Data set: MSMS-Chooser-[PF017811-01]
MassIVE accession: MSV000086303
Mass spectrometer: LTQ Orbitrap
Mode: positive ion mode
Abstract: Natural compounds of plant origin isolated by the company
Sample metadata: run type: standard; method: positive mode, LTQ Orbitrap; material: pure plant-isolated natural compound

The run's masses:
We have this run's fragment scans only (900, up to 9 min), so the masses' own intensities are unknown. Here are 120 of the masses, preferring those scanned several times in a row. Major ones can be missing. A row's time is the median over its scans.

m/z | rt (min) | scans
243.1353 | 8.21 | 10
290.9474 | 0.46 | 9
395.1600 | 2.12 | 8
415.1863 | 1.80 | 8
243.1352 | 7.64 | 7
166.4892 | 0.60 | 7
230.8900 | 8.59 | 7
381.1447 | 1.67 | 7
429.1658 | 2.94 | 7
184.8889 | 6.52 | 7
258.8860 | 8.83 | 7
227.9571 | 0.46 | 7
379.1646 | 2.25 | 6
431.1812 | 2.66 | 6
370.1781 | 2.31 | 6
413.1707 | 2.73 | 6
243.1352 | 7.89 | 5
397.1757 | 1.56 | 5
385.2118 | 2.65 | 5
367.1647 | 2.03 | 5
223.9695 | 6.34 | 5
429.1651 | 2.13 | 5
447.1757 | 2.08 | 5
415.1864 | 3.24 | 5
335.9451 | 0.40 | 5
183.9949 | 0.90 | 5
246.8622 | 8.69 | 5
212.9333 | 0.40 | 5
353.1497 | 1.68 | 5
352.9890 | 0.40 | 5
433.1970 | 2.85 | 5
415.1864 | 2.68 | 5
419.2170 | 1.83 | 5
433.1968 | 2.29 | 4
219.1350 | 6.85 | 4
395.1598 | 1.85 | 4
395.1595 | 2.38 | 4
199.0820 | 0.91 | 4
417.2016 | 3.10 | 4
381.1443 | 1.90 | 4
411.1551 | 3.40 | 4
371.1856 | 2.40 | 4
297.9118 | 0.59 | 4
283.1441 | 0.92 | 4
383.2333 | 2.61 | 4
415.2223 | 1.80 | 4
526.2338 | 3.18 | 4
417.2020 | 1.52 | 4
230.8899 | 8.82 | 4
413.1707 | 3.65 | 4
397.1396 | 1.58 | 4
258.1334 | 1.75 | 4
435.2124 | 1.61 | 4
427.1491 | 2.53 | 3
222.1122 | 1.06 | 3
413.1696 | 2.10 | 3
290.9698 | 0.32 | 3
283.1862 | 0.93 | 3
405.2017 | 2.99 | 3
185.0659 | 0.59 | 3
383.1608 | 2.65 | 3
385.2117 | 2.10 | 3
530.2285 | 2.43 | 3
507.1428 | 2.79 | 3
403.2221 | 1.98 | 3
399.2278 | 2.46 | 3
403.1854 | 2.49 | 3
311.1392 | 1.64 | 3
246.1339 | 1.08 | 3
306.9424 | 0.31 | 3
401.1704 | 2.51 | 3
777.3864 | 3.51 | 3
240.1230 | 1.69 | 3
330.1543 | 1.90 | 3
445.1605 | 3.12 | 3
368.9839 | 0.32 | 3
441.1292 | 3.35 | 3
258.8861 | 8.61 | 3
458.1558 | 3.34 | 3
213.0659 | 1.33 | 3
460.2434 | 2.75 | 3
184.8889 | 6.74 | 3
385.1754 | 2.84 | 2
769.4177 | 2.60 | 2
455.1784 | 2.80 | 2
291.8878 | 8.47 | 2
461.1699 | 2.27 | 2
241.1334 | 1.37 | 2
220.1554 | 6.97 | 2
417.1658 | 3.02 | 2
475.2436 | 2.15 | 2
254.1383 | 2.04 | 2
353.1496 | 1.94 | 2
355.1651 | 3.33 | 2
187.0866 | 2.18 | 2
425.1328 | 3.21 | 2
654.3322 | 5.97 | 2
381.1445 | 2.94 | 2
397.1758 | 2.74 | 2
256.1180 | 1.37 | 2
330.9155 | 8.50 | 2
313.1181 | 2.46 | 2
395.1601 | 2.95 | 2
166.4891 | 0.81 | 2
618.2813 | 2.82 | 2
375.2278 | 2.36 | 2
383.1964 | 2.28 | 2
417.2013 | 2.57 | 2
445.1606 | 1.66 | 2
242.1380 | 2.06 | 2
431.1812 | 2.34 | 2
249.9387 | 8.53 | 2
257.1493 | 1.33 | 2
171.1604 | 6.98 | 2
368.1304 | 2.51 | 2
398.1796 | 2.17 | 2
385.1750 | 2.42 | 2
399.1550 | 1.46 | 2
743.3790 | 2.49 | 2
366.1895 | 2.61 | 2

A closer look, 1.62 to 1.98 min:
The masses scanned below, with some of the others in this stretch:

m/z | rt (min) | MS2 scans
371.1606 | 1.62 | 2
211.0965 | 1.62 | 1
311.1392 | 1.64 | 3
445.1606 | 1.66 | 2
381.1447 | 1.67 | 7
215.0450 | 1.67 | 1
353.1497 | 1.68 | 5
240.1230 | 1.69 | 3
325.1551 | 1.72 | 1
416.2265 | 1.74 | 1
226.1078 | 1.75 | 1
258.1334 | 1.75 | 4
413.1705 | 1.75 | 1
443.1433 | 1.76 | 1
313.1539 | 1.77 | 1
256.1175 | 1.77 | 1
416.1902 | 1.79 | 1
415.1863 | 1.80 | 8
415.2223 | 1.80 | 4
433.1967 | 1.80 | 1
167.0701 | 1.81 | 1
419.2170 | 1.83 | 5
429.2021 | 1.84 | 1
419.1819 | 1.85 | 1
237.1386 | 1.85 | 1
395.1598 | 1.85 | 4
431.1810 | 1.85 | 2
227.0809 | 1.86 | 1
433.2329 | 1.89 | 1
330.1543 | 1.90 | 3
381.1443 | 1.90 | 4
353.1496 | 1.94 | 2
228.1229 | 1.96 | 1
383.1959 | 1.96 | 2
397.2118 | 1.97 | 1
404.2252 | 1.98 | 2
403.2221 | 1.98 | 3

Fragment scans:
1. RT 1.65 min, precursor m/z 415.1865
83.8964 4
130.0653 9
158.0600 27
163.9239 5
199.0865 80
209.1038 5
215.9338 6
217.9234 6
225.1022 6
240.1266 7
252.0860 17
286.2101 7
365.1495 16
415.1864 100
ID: Likely formula C22H26N2O6 ([M+H]+, ion C22H27N2O6+). A better scan would help confirm this. (p = 0.85).
Assigned peaks:
415.1864: C22H27N2O6+ (precursor)
365.1495: C21H21N2O4+
252.0860: C12H14NO5+
225.1022: C14H13N2O+
199.0865: C12H11N2O+
158.0600: C10H8NO+
130.0653: C9H8N+

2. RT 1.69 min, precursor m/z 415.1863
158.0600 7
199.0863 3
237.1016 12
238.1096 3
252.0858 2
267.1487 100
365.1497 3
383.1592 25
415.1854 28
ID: Likely formula C22H26N2O6 ([M+H]+, ion C22H27N2O6+). (p = 0.86).
Assigned peaks:
415.1854: C22H27N2O6+ (precursor)
383.1592: C21H23N2O5+ loss of CH4O
267.1487: C17H19N2O+
237.1016: C15H13N2O+
158.0600: C10H8NO+

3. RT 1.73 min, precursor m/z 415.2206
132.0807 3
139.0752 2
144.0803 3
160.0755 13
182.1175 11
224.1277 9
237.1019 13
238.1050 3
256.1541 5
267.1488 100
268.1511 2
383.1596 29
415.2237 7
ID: Composition C23H31N2O5+; not identified further. A better scan would help confirm this. (p = 0.91).
Assigned peaks:
415.2237: C23H31N2O5+ (precursor)
267.1488: C17H19N2O+
256.1541: C13H22NO4+
237.1019: C15H13N2O+
224.1277: C12H18NO3+
182.1175: C10H16NO2+
160.0755: C10H10NO+

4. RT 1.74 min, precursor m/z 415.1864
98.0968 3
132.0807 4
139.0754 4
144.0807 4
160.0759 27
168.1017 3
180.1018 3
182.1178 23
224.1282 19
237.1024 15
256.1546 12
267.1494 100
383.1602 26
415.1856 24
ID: Likely formula C22H26N2O6 ([M+H]+, ion C22H27N2O6+). (p = 0.83).
Assigned peaks:
415.1856: C22H27N2O6+ (precursor)
383.1602: C21H23N2O5+ loss of CH4O
267.1494: C17H19N2O+
256.1546: C13H22NO4+
237.1024: C15H13N2O+
224.1282: C12H18NO3+
182.1178: C10H16NO2+
160.0759: C10H10NO+
139.0754: C8H11O2+
132.0807: C9H10N+

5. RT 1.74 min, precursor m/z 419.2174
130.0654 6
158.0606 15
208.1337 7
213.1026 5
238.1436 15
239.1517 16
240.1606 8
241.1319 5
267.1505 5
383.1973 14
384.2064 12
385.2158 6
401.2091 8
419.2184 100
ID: Likely formula C22H30N2O6 ([M+H]+, ion C22H31N2O6+). A better scan would help confirm this. (p = 0.78).
Assigned peaks:
419.2184: C22H31N2O6+ (precursor)
383.1973: C22H27N2O4+ loss of 2 H2O
241.1319: C12H19NO4+•
239.1517: C13H21NO3+•
238.1436: C13H20NO3+
213.1026: C13H13N2O+
208.1337: C12H18NO2+
158.0606: C10H8NO+
130.0654: C9H8N+

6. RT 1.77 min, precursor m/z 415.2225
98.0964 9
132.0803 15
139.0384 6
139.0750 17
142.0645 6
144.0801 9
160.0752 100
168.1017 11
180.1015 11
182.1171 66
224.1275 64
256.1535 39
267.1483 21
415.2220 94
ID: Likely formula C23H30N2O5 ([M+H]+, ion C23H31N2O5+). (p = 0.73).
Assigned peaks:
415.2220: C23H31N2O5+ (precursor)
267.1483: C17H19N2O+
256.1535: C13H22NO4+
224.1275: C12H18NO3+
182.1171: C10H16NO2+
180.1015: C10H14NO2+
168.1017: C9H14NO2+
160.0752: C10H10NO+
144.0801: C10H10N+
142.0645: C10H8N+
139.0750: C8H11O2+
139.0384: C7H7O3+
132.0803: C9H10N+
98.0964: C6H12N+

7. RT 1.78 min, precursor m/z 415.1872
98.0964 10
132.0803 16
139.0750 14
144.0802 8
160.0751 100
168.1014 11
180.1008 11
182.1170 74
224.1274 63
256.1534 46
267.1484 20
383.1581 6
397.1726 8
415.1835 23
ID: Likely formula C22H26N2O6 ([M+H]+, ion C22H27N2O6+). (p = 0.94).
Assigned peaks:
415.1835: C22H27N2O6+ (precursor)
383.1581: C21H23N2O5+ loss of CH4O
267.1484: C17H19N2O+
256.1534: C13H22NO4+
224.1274: C12H18NO3+
182.1170: C10H16NO2+
168.1014: C9H14NO2+
160.0751: C10H10NO+
144.0802: C10H10N+
139.0750: C8H11O2+
132.0803: C9H10N+
98.0964: C6H12N+

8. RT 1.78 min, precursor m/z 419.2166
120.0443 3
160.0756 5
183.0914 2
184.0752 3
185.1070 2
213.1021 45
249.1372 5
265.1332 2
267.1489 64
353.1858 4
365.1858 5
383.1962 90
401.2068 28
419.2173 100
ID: Likely formula C22H30N2O6 ([M+H]+, ion C22H31N2O6+). (p = 0.84).
Assigned peaks:
419.2173: C22H31N2O6+ (precursor)
401.2068: C22H29N2O5+ loss of H2O
383.1962: C22H27N2O4+ loss of 2 H2O
365.1858: C22H25N2O3+ loss of 3 H2O
353.1858: C21H25N2O3+
267.1489: C17H19N2O+
213.1021: C13H13N2O+
160.0756: C10H10NO+

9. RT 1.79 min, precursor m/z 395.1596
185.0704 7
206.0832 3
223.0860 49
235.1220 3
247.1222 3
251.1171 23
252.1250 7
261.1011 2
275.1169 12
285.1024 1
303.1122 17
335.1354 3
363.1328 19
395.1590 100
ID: Likely formula C22H22N2O5 ([M+H]+, ion C22H23N2O5+). (p = 0.95).
Assigned peaks:
395.1590: C22H23N2O5+ (precursor)
363.1328: C21H19N2O4+ loss of CH4O
303.1122: C19H15N2O2+ loss of C3H8O3
275.1169: C18H15N2O+
261.1011: C17H13N2O+
252.1250: C16H16N2O+•
251.1171: C16H15N2O+
247.1222: C17H15N2+
235.1220: C16H15N2+
223.0860: C14H11N2O+
185.0704: C11H9N2O+

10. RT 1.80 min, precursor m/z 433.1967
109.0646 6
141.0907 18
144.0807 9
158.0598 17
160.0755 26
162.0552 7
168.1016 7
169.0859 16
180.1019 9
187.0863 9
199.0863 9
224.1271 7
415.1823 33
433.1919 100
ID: Low-mass fragments fit 144.0807 C10H10N+. Formula: undetermined. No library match.

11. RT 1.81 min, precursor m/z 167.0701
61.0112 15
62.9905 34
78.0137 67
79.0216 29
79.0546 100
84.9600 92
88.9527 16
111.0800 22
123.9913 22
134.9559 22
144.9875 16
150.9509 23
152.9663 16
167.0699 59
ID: Likely formula C9H10O3 ([M+H]+, ion C9H11O3+). Much of the strong signal is not assigned to this ion.

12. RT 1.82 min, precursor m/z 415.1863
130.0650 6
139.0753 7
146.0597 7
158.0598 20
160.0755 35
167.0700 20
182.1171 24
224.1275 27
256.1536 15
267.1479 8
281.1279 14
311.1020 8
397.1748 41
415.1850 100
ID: Composition C22H27N2O6+; not identified further. (p = 1.00).
Assigned peaks:
415.1850: C22H27N2O6+ (precursor)
397.1748: C22H25N2O5+ loss of H2O
311.1020: C17H15N2O4+
281.1279: C17H17N2O2+
267.1479: C17H19N2O+
256.1536: C13H22NO4+
224.1275: C12H18NO3+
182.1171: C10H16NO2+
167.0700: C9H11O3+
160.0755: C10H10NO+
158.0598: C10H8NO+
146.0597: C9H8NO+
139.0753: C8H11O2+
130.0650: C9H8N+

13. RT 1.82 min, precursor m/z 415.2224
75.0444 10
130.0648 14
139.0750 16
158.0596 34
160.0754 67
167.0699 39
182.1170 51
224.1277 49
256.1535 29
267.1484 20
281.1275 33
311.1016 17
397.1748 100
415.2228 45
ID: Composition C23H31N2O5+; not identified further. A better scan would help confirm this. (p = 0.97).
Assigned peaks:
415.2228: C23H31N2O5+ (precursor)
281.1275: C17H17N2O2+
267.1484: C17H19N2O+
256.1535: C13H22NO4+
224.1277: C12H18NO3+
182.1170: C10H16NO2+
167.0699: C9H11O3+
160.0754: C10H10NO+
158.0596: C10H8NO+
139.0750: C8H11O2+
130.0648: C9H8N+
75.0444: C3H7O2+

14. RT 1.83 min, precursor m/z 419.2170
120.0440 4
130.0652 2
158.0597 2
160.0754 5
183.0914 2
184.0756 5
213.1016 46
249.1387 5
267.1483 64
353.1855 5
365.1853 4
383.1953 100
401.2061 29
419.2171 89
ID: Likely formula C22H30N2O6 ([M+H]+, ion C22H31N2O6+). (p = 0.84).
Assigned peaks:
419.2171: C22H31N2O6+ (precursor)
401.2061: C22H29N2O5+ loss of H2O
383.1953: C22H27N2O4+ loss of 2 H2O
365.1853: C22H25N2O3+ loss of 3 H2O
353.1855: C21H25N2O3+
267.1483: C17H19N2O+
213.1016: C13H13N2O+
184.0756: C12H10NO+
160.0754: C10H10NO+
120.0440: C7H6NO+

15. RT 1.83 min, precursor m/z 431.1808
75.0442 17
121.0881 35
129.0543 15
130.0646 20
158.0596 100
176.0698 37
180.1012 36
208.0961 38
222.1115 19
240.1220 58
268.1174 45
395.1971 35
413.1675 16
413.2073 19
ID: Likely formula C22H26N2O7 ([M+H]+, ion C22H27N2O7+). (p = 0.92). Class: Indoles and derivatives.
Assigned peaks:
268.1174: C13H18NO5+
240.1220: C12H18NO4+
222.1115: C12H16NO3+
208.0961: C11H14NO3+
180.1012: C10H14NO2+
176.0698: C10H10NO2+
158.0596: C10H8NO+
130.0646: C9H8N+
129.0543: C6H9O3+
121.0881: C8H11N+•
75.0442: C3H7O2+

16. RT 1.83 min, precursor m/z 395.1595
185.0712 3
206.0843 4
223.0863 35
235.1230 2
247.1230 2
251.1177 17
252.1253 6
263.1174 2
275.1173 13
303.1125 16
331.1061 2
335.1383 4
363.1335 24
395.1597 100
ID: Likely formula C22H22N2O5 ([M+H]+, ion C22H23N2O5+). (p = 0.95).
Assigned peaks:
395.1597: C22H23N2O5+ (precursor)
363.1335: C21H19N2O4+ loss of CH4O
335.1383: C20H19N2O3+ loss of C2H4O2
331.1061: C20H15N2O3+
303.1125: C19H15N2O2+ loss of C3H8O3
275.1173: C18H15N2O+
263.1174: C17H15N2O+
252.1253: C16H16N2O+•
251.1177: C16H15N2O+
247.1230: C17H15N2+
235.1230: C16H15N2+
223.0863: C14H11N2O+
206.0843: C14H10N2+•
185.0712: C11H9N2O+

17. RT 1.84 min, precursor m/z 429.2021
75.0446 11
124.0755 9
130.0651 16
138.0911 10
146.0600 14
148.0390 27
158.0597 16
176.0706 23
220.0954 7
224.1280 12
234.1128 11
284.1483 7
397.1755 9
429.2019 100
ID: Tentative composition C23H29N2O6+. (p = 0.79).
Assigned peaks:
429.2019: C23H29N2O6+ (precursor)
397.1755: C22H25N2O5+ loss of CH4O
284.1483: C14H22NO5+
234.1128: C13H16NO3+
224.1280: C12H18NO3+
176.0706: C10H10NO2+
158.0597: C10H8NO+
148.0390: C8H6NO2+
146.0600: C9H8NO+
138.0911: C8H12NO+
130.0651: C9H8N+
124.0755: C7H10NO+
75.0446: C3H7O2+

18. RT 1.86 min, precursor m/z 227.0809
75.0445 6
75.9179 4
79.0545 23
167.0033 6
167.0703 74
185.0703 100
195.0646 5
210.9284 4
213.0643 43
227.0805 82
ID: Neutral losses: C2H2O to 185.0703. Low-mass fragments fit 79.0545 C6H7+, 75.0445 C3H7O2+. Formula: undetermined. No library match.

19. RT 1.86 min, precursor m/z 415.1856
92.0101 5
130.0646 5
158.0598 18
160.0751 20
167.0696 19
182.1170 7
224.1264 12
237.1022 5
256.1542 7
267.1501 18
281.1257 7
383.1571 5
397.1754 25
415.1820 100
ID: Neutral losses: H2O to 397.1754. Low-mass fragments fit 130.0646 C9H8N+. Formula: undetermined. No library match.

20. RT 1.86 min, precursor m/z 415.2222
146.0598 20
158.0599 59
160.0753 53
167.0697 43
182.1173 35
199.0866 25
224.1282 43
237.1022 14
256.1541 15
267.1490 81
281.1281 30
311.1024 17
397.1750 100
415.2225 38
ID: Composition C23H31N2O5+; not identified further. A better scan would help confirm this. (p = 0.97).
Assigned peaks:
415.2225: C23H31N2O5+ (precursor)
281.1281: C17H17N2O2+
267.1490: C17H19N2O+
256.1541: C13H22NO4+
237.1022: C15H13N2O+
224.1282: C12H18NO3+
199.0866: C12H11N2O+
182.1173: C10H16NO2+
167.0697: C9H11O3+
160.0753: C10H10NO+
158.0599: C10H8NO+
146.0598: C9H8NO+

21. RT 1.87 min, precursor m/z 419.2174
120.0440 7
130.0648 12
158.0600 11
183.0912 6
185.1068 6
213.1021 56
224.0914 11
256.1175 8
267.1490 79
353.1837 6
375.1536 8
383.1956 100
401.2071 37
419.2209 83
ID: Neutral losses: H2O to 401.2071, 2 H2O to 383.1956. Ranked ion formulas (unconfirmed): C22H31N2O6+ 0.79. The first would be C22H30N2O6 as [M+H]+. If C22H31N2O6+: fragment formulas: 401.2071 C22H29N2O5+, 383.1956 C22H27N2O4+, 375.1536 C19H23N2O6+, 267.1490 C17H19N2O+, 256.1175 C12H18NO5+, 224.0914 C11H14NO4+, 213.1021 C13H13N2O+, 185.1068 C12H13N2+, 183.0912 C12H11N2+, 158.0600 C10H8NO+, 130.0648 C9H8N+, 120.0440 C7H6NO+. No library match.

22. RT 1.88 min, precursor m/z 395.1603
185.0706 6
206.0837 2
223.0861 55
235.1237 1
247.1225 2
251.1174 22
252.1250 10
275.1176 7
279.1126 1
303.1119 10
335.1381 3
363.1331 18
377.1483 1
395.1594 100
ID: Likely formula C22H22N2O5 ([M+H]+, ion C22H23N2O5+). (p = 0.95).
Assigned peaks:
395.1594: C22H23N2O5+ (precursor)
363.1331: C21H19N2O4+ loss of CH4O
335.1381: C20H19N2O3+ loss of C2H4O2
303.1119: C19H15N2O2+ loss of C3H8O3
275.1176: C18H15N2O+
252.1250: C16H16N2O+•
251.1174: C16H15N2O+
223.0861: C14H11N2O+
185.0706: C11H9N2O+

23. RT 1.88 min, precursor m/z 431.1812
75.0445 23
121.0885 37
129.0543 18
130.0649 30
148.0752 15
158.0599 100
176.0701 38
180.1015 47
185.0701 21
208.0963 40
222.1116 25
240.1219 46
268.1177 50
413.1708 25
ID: Likely formula C22H26N2O7 ([M+H]+, ion C22H27N2O7+). (p = 0.93).
Assigned peaks:
413.1708: C22H25N2O6+ loss of H2O
268.1177: C13H18NO5+
240.1219: C12H18NO4+
222.1116: C12H16NO3+
208.0963: C11H14NO3+
185.0701: C11H9N2O+
180.1015: C10H14NO2+
176.0701: C10H10NO2+
158.0599: C10H8NO+
148.0752: C9H10NO+
130.0649: C9H8N+
129.0543: C6H9O3+
121.0885: C8H11N+•
75.0445: C3H7O2+

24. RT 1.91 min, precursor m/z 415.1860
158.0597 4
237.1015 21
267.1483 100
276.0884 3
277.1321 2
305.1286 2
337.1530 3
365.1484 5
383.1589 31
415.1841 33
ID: Likely formula C22H26N2O6 ([M+H]+, ion C22H27N2O6+). (p = 0.86).
Assigned peaks:
415.1841: C22H27N2O6+ (precursor)
383.1589: C21H23N2O5+ loss of CH4O
365.1484: C21H21N2O4+
267.1483: C17H19N2O+
237.1015: C15H13N2O+
158.0597: C10H8NO+

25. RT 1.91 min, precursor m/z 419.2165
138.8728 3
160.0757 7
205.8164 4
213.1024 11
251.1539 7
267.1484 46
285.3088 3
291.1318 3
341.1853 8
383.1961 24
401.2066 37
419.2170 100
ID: Likely formula C22H30N2O6 ([M+H]+, ion C22H31N2O6+). (p = 0.81).
Assigned peaks:
419.2170: C22H31N2O6+ (precursor)
401.2066: C22H29N2O5+ loss of H2O
383.1961: C22H27N2O4+ loss of 2 H2O
341.1853: C20H25N2O3+ loss of C2H6O3
267.1484: C17H19N2O+
251.1539: C17H19N2+
213.1024: C13H13N2O+
160.0757: C10H10NO+

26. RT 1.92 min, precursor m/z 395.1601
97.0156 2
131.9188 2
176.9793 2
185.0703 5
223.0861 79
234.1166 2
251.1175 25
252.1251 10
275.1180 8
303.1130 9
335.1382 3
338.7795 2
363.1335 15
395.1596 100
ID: Likely formula C22H22N2O5 ([M+H]+, ion C22H23N2O5+). (p = 0.95).
Assigned peaks:
395.1596: C22H23N2O5+ (precursor)
363.1335: C21H19N2O4+ loss of CH4O
303.1130: C19H15N2O2+ loss of C3H8O3
275.1180: C18H15N2O+
252.1251: C16H16N2O+•
251.1175: C16H15N2O+
223.0861: C14H11N2O+
185.0703: C11H9N2O+

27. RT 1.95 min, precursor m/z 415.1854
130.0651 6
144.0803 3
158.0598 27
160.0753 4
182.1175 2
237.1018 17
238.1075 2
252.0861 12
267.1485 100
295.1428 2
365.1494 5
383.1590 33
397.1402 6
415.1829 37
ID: Likely formula C22H26N2O6 ([M+H]+, ion C22H27N2O6+). (p = 0.85).
Assigned peaks:
415.1829: C22H27N2O6+ (precursor)
383.1590: C21H23N2O5+ loss of CH4O
365.1494: C21H21N2O4+
267.1485: C17H19N2O+
252.0861: C12H14NO5+
237.1018: C15H13N2O+
158.0598: C10H8NO+
130.0651: C9H8N+

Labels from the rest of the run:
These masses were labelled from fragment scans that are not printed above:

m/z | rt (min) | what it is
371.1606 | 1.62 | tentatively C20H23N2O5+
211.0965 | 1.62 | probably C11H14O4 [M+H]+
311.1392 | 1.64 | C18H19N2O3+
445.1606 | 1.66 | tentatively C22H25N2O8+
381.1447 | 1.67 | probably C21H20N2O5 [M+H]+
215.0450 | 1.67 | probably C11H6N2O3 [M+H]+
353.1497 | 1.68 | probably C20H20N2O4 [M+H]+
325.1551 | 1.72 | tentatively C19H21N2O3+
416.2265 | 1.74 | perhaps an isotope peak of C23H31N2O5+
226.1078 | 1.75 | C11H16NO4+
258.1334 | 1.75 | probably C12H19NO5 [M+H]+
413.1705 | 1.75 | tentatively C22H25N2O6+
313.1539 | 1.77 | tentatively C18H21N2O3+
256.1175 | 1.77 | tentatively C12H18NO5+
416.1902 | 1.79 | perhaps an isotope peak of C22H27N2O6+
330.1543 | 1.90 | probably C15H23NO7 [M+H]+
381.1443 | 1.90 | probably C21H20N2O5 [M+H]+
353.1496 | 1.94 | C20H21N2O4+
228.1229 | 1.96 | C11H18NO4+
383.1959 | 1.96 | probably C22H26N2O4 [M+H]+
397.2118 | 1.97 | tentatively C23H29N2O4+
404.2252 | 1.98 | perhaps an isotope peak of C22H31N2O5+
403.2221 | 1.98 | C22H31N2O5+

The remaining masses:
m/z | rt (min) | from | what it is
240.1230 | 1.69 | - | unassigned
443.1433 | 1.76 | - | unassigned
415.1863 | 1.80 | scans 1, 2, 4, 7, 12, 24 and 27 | probably C22H26N2O6 [M+H]+
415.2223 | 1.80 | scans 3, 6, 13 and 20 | probably C23H30N2O5 [M+H]+
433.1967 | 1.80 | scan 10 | unassigned
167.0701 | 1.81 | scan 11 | probably C9H10O3 [M+H]+ (the spectrum may be mixed)
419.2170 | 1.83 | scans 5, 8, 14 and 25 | probably C22H30N2O6 [M+H]+
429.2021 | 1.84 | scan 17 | tentatively C23H29N2O6+
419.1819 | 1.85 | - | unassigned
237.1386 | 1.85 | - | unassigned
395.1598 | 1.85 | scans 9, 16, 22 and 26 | probably C22H22N2O5 [M+H]+
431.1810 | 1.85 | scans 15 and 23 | probably C22H26N2O7 [M+H]+
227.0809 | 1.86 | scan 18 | unassigned
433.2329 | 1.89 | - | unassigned